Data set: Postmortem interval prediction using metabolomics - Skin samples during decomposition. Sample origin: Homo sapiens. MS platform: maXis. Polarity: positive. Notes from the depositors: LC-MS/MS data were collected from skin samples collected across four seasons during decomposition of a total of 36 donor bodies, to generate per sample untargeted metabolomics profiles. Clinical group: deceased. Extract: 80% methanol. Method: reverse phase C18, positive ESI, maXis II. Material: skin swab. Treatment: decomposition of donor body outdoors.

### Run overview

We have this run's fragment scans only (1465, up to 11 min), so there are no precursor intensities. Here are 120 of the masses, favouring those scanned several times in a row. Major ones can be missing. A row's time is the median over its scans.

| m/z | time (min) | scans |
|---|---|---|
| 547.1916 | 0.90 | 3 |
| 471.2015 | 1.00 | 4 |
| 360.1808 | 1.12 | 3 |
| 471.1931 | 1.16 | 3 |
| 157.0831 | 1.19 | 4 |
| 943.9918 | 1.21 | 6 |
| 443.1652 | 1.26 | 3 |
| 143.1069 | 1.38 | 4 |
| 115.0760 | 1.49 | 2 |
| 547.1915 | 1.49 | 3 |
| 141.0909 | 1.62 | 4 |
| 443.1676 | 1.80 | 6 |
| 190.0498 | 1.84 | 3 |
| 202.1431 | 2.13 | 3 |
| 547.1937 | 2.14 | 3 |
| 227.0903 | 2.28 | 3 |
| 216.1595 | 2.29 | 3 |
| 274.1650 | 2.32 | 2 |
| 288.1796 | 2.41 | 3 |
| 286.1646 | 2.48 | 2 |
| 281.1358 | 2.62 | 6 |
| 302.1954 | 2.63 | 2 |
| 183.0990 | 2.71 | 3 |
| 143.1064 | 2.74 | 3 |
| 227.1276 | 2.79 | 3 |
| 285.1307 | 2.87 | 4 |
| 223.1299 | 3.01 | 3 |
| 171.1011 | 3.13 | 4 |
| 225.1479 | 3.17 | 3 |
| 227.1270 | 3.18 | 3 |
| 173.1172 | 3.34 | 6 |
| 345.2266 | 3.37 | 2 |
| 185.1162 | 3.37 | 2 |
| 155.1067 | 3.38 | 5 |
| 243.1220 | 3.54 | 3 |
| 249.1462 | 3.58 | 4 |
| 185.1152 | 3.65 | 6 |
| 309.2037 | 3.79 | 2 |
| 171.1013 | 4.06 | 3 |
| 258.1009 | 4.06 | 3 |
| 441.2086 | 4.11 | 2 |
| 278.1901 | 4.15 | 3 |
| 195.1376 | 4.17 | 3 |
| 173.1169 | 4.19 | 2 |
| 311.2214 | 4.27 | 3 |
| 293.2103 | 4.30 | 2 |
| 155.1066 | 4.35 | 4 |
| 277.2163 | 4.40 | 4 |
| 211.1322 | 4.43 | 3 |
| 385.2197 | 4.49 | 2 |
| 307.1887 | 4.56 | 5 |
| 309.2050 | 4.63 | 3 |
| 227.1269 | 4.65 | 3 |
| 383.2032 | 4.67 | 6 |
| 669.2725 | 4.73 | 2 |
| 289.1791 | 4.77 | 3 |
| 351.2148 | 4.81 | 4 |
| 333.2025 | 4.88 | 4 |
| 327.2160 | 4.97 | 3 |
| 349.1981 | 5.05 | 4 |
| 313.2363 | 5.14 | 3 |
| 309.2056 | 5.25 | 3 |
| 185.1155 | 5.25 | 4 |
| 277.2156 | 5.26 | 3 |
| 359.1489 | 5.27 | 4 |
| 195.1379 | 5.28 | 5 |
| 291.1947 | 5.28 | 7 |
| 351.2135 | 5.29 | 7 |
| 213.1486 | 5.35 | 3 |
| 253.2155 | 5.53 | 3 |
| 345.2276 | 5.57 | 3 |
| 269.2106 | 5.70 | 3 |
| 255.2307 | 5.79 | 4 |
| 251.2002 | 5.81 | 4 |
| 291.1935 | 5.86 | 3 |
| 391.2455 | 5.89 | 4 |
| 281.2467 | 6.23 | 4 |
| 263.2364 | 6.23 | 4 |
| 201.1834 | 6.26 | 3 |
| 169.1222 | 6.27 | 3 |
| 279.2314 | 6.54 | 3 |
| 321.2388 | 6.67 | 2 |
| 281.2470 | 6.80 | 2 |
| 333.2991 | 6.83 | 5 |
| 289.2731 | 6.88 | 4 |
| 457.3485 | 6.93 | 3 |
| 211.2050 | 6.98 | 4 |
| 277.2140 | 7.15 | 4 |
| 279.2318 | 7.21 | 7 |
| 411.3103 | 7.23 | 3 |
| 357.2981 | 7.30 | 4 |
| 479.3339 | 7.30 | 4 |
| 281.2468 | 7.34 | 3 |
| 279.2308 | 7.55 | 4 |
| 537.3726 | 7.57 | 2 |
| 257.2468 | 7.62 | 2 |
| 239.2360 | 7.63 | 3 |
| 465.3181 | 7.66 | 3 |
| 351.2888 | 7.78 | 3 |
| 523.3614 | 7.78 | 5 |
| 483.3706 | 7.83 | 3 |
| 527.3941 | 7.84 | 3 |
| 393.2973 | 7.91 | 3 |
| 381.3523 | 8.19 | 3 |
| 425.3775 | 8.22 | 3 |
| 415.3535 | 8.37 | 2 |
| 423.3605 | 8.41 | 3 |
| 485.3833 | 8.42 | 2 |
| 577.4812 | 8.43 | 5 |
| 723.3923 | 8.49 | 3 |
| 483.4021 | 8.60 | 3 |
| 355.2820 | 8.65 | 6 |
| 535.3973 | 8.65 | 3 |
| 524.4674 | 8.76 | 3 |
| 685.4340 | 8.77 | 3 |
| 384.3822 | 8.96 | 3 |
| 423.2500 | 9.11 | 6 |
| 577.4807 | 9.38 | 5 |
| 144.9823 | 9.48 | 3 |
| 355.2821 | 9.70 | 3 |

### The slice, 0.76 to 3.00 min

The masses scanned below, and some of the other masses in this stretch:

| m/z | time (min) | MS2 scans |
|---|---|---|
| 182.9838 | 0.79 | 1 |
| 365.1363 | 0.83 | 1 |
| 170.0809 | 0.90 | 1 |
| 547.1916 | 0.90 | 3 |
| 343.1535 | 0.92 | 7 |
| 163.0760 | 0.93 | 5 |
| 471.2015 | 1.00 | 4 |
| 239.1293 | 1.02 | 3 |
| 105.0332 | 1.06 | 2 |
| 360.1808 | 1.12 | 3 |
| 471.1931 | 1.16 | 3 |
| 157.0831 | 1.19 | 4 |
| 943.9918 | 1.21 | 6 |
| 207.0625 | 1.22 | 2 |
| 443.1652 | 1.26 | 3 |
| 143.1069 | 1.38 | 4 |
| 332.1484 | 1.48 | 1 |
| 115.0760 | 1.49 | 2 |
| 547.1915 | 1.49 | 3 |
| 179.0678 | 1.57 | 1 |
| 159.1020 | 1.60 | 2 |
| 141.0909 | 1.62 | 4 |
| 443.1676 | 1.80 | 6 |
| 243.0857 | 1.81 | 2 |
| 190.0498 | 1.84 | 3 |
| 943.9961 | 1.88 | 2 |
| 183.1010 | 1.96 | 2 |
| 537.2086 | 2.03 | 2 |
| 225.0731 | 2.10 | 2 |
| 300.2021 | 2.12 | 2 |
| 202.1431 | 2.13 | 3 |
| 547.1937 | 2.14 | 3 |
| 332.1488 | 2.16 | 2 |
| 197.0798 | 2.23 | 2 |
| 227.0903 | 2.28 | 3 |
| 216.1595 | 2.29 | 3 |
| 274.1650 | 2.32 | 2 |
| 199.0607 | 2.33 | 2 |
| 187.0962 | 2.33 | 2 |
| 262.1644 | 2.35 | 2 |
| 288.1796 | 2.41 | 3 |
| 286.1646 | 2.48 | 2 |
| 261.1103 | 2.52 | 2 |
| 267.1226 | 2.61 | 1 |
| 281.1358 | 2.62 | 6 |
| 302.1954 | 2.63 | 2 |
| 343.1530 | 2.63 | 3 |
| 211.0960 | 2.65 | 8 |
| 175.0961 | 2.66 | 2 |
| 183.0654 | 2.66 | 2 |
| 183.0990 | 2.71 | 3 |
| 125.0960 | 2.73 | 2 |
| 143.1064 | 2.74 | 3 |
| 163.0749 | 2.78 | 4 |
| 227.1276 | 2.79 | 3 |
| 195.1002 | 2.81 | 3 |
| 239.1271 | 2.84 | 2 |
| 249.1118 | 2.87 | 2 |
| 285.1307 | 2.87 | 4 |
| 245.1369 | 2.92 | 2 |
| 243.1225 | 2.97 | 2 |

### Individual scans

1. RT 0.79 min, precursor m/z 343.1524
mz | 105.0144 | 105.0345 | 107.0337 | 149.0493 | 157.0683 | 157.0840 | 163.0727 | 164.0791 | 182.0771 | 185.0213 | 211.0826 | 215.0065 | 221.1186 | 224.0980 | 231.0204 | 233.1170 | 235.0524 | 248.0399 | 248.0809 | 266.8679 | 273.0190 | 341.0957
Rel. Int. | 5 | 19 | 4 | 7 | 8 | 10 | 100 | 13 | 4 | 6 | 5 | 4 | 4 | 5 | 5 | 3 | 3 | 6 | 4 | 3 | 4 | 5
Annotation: The ion is C20H23O5+. Much of the strong signal is not assigned to this ion.

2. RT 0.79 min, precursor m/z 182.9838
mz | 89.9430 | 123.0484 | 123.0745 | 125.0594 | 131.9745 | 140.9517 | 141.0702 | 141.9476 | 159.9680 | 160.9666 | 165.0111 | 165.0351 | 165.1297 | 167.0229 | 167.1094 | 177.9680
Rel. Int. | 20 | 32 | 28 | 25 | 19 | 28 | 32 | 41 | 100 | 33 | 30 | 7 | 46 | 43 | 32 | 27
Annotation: Reads as inorganic or metal-containing ion. This scan alone may not settle the call. Estimated probability 0.78.

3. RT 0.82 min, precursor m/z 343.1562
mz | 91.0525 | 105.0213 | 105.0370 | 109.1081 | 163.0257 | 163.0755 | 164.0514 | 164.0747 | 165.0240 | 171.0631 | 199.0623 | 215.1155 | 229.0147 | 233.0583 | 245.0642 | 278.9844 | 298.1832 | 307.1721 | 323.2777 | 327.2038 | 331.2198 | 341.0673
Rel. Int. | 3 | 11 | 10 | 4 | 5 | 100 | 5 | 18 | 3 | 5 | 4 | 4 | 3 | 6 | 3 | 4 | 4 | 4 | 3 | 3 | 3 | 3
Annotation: Tentatively Di(propylene glycol) dibenzoate, CC(COCC(C)OC(=O)c1ccccc1)OC(=O)c1ccccc1 (C20H22O5, [M+H]+). Estimated probability 0.54.
Assigned peaks: 199.0623 C9H11O5+ loss of C11H12; 163.0755 C10H11O2+ loss of C10H12O3
Candidates for C20H22O5 [M+H]+, with the chance of each: Di(propylene glycol) dibenzoate, CC(COCC(C)OC(=O)c1ccccc1)OC(=O)c1ccccc1, p=54%; none of these, p=46%

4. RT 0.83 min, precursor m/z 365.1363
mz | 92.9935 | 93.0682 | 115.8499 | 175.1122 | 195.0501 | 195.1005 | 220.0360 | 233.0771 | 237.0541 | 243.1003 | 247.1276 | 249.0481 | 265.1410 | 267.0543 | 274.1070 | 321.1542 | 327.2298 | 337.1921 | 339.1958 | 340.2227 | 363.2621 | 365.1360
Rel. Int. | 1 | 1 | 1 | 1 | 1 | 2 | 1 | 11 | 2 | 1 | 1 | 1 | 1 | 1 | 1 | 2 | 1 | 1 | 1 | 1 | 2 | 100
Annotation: Likely Di(propylene glycol) dibenzoate, CC(COCC(C)OC(=O)c1ccccc1)OC(=O)c1ccccc1 or a close isomer (C20H22O5, [M+Na]+). This ion alone may not settle the call. Estimated probability 0.71.
Assigned peaks: 365.1360 C20H22NaO5+ (precursor); 233.0771 C11H14NaO4+ loss of C9H8O; 175.1122 C12H15O+ loss of C8H7NaO4; 92.9935 C3H2NaO2+

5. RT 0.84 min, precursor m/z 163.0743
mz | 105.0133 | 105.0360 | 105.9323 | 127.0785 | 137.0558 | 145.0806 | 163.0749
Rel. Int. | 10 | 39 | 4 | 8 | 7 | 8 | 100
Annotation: The ion is C10H11O2+. This scan alone may not settle the call.

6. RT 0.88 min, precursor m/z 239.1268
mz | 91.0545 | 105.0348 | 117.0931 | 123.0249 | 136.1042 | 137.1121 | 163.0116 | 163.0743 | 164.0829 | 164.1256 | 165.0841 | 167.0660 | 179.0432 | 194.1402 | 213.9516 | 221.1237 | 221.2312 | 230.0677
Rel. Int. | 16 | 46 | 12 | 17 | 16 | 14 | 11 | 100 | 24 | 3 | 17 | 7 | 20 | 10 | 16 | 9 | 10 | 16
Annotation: Ion C13H19O4+, likely [M+H]+ of C13H18O4; structure open. Estimated probability 0.93. Likely class: Benzene and substituted derivatives. This scan alone may not settle the call.
Assigned peaks: 163.0743 C10H11O2+ loss of C3H8O2; 105.0348 C7H5O+ loss of C6H14O3; 91.0545 C7H7+ loss of C6H12O4

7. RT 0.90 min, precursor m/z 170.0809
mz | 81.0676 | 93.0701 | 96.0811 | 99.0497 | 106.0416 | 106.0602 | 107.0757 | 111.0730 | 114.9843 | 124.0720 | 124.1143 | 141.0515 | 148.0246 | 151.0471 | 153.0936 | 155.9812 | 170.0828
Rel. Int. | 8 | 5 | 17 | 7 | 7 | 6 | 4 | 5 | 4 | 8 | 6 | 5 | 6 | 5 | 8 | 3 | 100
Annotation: Tentative composition C8H12NO3+.

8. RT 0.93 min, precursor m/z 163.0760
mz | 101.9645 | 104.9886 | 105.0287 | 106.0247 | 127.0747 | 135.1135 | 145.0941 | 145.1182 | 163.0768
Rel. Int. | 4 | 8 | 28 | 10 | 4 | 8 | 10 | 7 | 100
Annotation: Tentative composition C10H11O2+. This scan alone may not settle the call.

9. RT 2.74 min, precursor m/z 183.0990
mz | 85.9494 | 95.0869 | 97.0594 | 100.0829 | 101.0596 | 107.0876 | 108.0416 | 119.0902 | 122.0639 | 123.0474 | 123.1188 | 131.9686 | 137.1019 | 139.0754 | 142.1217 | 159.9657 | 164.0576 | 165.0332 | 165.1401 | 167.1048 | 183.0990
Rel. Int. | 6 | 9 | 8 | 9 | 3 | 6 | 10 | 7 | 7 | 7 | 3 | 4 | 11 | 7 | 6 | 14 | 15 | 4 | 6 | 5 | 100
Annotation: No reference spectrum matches. No formula scored well.

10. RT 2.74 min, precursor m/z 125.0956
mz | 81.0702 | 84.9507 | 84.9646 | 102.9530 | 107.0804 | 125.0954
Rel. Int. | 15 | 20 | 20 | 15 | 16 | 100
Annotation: Tentative composition C8H13O+. This scan alone may not settle the call.

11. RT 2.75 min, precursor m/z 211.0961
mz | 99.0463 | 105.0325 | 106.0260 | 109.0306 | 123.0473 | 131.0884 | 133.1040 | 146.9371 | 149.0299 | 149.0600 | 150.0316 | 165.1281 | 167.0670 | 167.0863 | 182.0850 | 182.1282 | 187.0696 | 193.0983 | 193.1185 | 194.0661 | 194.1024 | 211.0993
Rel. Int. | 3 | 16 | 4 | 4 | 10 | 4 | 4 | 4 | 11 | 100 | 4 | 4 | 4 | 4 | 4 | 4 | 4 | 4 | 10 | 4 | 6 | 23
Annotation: Ion C11H15O4+, likely [M+H]+ of C11H14O4; structure open. Estimated probability 0.77.
Assigned peaks: 149.0600 C9H9O2+ loss of C2H6O2; 105.0325 C7H5O+ loss of C4H10O3
Candidates for C11H14O4 [M+H]+, with the chance of each: 2-(2-Hydroxyethoxy)ethyl benzoate, O=C(OCCOCCO)c1ccccc1, p=19%; 5-(3',5')-Dihydroxyphenyl-gamma-valerolactone, Oc1cc(O)cc(CC2CCC(O)O2)c1, p=8%; none of these, p=73%

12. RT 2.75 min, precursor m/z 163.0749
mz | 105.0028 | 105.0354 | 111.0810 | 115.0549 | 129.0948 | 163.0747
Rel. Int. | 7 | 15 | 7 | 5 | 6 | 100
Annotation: The ion is C10H11O2+. This scan alone may not settle the call.

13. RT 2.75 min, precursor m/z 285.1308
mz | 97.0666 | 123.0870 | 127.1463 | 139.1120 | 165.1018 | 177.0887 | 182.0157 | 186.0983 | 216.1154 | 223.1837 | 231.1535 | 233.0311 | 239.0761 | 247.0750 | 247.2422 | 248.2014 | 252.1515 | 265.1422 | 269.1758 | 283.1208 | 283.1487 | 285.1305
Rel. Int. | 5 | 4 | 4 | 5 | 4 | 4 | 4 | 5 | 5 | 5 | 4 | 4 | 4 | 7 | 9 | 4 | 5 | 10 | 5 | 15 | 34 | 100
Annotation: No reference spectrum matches. No formula scored well. Low-mass fragments fit 97.0666 C6H9O+.

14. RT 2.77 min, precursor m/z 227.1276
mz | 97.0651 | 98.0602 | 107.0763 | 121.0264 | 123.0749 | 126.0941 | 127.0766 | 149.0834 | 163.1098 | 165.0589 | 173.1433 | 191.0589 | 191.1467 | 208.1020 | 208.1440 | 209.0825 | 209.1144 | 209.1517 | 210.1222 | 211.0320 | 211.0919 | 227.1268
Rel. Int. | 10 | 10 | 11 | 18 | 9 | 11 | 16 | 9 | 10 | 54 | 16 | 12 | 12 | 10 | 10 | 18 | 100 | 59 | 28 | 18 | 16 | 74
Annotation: The ion is C12H19O4+. This scan alone may not settle the call.

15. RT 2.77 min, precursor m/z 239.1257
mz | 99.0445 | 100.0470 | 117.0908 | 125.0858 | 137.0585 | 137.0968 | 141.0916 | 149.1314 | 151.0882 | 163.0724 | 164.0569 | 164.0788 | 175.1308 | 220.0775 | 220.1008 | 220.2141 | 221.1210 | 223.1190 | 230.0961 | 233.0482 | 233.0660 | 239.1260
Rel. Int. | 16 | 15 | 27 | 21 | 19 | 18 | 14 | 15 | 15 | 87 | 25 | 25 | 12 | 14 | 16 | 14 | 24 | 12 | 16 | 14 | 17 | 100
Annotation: Tentative composition C13H19O4+. This scan alone may not settle the call.

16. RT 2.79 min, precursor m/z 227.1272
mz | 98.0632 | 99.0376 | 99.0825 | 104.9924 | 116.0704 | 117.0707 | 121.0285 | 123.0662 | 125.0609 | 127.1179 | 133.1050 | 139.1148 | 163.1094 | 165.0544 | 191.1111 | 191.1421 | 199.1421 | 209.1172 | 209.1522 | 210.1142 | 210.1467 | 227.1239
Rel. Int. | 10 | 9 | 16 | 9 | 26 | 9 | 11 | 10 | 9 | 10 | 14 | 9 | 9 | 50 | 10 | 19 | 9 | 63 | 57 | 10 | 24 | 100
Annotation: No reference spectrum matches. No formula scored well. Neutral losses: H2O to 209.1172.

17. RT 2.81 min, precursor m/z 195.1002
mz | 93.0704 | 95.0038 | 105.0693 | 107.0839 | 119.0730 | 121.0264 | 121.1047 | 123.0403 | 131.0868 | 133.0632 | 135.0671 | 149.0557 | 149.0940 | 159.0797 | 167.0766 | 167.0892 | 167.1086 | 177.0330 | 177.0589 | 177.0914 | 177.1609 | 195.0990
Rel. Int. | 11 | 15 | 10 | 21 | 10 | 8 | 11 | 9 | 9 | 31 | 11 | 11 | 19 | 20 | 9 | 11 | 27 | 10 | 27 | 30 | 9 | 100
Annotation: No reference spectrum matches. No formula scored well. Neutral losses: H2O to 177.0914, 2 H2O to 159.0797, CH2O2 to 149.0940. Low-mass fragments fit 93.0704 C7H9+.

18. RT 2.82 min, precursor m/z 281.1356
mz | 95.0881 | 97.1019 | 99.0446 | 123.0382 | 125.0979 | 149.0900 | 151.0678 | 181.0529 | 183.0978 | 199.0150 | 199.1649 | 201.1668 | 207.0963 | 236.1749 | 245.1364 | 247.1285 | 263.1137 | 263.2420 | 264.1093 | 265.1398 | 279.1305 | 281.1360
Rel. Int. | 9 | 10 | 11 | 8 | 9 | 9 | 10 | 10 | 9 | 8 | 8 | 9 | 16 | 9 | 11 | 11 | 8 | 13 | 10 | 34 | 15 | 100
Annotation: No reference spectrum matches. No formula scored well. Neutral losses: NH3 to 264.1093. Low-mass fragments fit 125.0979 C8H13O+, 97.1019 C7H13+.

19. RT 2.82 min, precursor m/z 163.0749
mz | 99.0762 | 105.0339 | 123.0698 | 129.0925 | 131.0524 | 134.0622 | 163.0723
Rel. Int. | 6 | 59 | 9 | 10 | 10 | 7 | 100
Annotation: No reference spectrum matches. Formula candidates: C10H11O2+ 0.19.

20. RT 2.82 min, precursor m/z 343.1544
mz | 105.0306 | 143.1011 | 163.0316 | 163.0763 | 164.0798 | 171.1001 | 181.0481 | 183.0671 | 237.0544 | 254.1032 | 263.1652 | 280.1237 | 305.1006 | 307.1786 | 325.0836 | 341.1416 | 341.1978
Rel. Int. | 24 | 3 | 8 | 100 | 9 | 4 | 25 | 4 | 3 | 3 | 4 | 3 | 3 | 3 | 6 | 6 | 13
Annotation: Tentatively Di(propylene glycol) dibenzoate, CC(COCC(C)OC(=O)c1ccccc1)OC(=O)c1ccccc1 (C20H22O5, [M+H]+). Estimated probability 0.55.
Assigned peaks: 181.0481 C9H9O4+ loss of C11H14O; 163.0763 C10H11O2+ loss of C10H12O3
Candidates for C20H22O5 [M+H]+, with the chance of each: Di(propylene glycol) dibenzoate, CC(COCC(C)OC(=O)c1ccccc1)OC(=O)c1ccccc1, p=55%; 2-(2-benzoyloxypropoxy)propyl benzoate, CC(COC(=O)c1ccccc1)OCC(C)OC(=O)c1ccccc1, p=7%; 3-(3-benzoyloxypropoxy)propyl benzoate, O=C(OCCCOCCCOC(=O)c1ccccc1)c1ccccc1, p=7%; none of these, p=31%

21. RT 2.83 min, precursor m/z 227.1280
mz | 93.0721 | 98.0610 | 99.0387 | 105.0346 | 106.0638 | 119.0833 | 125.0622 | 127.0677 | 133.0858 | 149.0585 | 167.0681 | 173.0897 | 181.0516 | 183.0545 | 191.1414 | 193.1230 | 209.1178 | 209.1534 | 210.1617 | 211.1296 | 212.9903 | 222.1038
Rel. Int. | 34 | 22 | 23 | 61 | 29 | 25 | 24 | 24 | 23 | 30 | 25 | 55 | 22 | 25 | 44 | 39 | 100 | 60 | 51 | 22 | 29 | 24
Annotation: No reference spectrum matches. No formula scored well. Neutral losses: H2O to 209.1178.

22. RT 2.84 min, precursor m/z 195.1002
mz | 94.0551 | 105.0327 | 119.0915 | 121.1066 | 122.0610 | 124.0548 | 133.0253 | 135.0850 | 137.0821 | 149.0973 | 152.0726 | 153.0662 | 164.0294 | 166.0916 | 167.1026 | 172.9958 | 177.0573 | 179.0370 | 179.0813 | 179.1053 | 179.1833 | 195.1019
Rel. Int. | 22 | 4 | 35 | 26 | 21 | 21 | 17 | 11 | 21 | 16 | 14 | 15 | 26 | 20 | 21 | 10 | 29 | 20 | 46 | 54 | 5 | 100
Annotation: The ion is C11H15O3+. This scan alone may not settle the call. Much of the strong signal is not assigned to this ion.

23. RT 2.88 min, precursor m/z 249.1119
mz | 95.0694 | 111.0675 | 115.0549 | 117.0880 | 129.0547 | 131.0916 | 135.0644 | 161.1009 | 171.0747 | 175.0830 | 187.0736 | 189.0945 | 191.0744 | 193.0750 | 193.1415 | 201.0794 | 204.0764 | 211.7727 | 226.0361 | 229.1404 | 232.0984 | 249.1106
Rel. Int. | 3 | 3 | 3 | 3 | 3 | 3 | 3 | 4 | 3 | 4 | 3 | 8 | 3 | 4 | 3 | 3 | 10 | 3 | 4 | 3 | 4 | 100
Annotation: Tentative composition C14H17O4+. This scan alone may not settle the call.

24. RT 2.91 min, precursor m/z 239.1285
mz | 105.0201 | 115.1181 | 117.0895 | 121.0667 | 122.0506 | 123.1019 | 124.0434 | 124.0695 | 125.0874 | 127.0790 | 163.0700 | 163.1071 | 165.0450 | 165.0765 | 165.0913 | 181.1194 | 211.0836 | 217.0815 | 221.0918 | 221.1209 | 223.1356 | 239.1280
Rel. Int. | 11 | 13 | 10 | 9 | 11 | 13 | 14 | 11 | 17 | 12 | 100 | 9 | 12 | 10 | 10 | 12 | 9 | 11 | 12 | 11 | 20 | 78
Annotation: Tentative composition C13H19O4+. This scan alone may not settle the call.

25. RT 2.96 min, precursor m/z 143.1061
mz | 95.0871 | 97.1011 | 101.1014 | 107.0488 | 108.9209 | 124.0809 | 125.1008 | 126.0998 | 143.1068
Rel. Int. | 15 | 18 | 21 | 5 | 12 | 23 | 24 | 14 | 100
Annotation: Ion C8H15O2+, likely [M+H]+ of C8H14O2; structure open.

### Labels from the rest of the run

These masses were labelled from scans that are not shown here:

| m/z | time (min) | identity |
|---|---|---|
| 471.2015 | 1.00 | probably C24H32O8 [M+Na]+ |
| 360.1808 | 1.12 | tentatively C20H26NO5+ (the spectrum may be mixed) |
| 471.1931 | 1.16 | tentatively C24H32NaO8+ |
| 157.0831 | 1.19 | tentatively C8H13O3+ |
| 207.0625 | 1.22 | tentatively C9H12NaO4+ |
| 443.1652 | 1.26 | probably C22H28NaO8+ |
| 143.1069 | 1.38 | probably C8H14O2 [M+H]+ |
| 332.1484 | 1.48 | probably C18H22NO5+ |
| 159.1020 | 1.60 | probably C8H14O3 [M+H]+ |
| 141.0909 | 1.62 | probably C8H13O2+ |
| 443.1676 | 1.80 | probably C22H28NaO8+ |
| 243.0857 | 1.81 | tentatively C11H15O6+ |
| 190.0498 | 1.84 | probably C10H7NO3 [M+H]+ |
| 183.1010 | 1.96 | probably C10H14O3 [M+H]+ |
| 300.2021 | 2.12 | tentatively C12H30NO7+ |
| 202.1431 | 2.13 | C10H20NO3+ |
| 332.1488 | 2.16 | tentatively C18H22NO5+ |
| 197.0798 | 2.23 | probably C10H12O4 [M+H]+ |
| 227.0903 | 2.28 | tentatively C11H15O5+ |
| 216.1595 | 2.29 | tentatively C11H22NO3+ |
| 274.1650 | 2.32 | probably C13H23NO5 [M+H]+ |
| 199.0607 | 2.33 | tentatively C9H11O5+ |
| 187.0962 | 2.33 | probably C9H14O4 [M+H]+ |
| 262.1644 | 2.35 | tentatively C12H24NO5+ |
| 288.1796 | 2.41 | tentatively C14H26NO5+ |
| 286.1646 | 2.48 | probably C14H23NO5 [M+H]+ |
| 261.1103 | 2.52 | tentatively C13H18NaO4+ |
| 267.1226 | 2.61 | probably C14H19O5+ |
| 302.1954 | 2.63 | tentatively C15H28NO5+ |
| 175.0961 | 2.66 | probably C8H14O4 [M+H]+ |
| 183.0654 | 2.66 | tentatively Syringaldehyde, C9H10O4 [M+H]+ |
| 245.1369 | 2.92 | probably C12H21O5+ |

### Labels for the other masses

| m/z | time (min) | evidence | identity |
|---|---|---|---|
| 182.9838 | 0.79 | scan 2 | probably an inorganic or metal-containing ion |
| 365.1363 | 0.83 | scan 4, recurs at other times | likely Di(propylene glycol) dibenzoate or an isomer, C20H22O5 [M+Na]+, usually a lab contaminant (perhaps background, or a peak's tail) |
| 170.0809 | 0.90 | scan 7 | tentatively C8H12NO3+ |
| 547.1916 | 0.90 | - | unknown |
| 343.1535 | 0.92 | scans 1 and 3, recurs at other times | tentatively Di(propylene glycol) dibenzoate, C20H22O5 [M+H]+, usually a lab contaminant (perhaps background, or a peak's tail) |
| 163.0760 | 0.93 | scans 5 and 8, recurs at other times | probably C10H11O2+ (perhaps background, or a peak's tail) |
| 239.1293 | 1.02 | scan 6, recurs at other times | probably C13H18O4 [M+H]+ (perhaps background, or a peak's tail) |
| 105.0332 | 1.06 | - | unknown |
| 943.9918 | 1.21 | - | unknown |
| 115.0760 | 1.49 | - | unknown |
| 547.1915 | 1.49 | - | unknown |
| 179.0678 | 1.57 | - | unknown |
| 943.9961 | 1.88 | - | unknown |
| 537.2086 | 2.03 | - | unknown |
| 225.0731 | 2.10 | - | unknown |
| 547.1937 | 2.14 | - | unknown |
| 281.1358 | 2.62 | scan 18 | unknown |
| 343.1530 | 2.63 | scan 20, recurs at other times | tentatively Di(propylene glycol) dibenzoate, C20H22O5 [M+H]+, usually a lab contaminant (perhaps background, or a peak's tail) |
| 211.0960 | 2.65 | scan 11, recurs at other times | probably C11H14O4 [M+H]+ (perhaps background, or a peak's tail) |
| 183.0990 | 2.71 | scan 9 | unknown |
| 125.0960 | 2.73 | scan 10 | tentatively C8H13O+ |
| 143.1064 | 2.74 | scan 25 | probably C8H14O2 [M+H]+ |
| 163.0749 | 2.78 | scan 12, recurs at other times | probably C10H11O2+ (perhaps background, or a peak's tail) |
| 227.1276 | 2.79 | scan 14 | probably C12H19O4+ |
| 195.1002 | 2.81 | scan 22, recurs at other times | probably C11H15O3+ (the spectrum may be mixed) (perhaps background, or a peak's tail) |
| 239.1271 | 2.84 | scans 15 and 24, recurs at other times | tentatively C13H19O4+ (perhaps background, or a peak's tail) |
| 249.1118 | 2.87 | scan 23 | tentatively C14H17O4+ |
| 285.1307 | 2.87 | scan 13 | unknown |
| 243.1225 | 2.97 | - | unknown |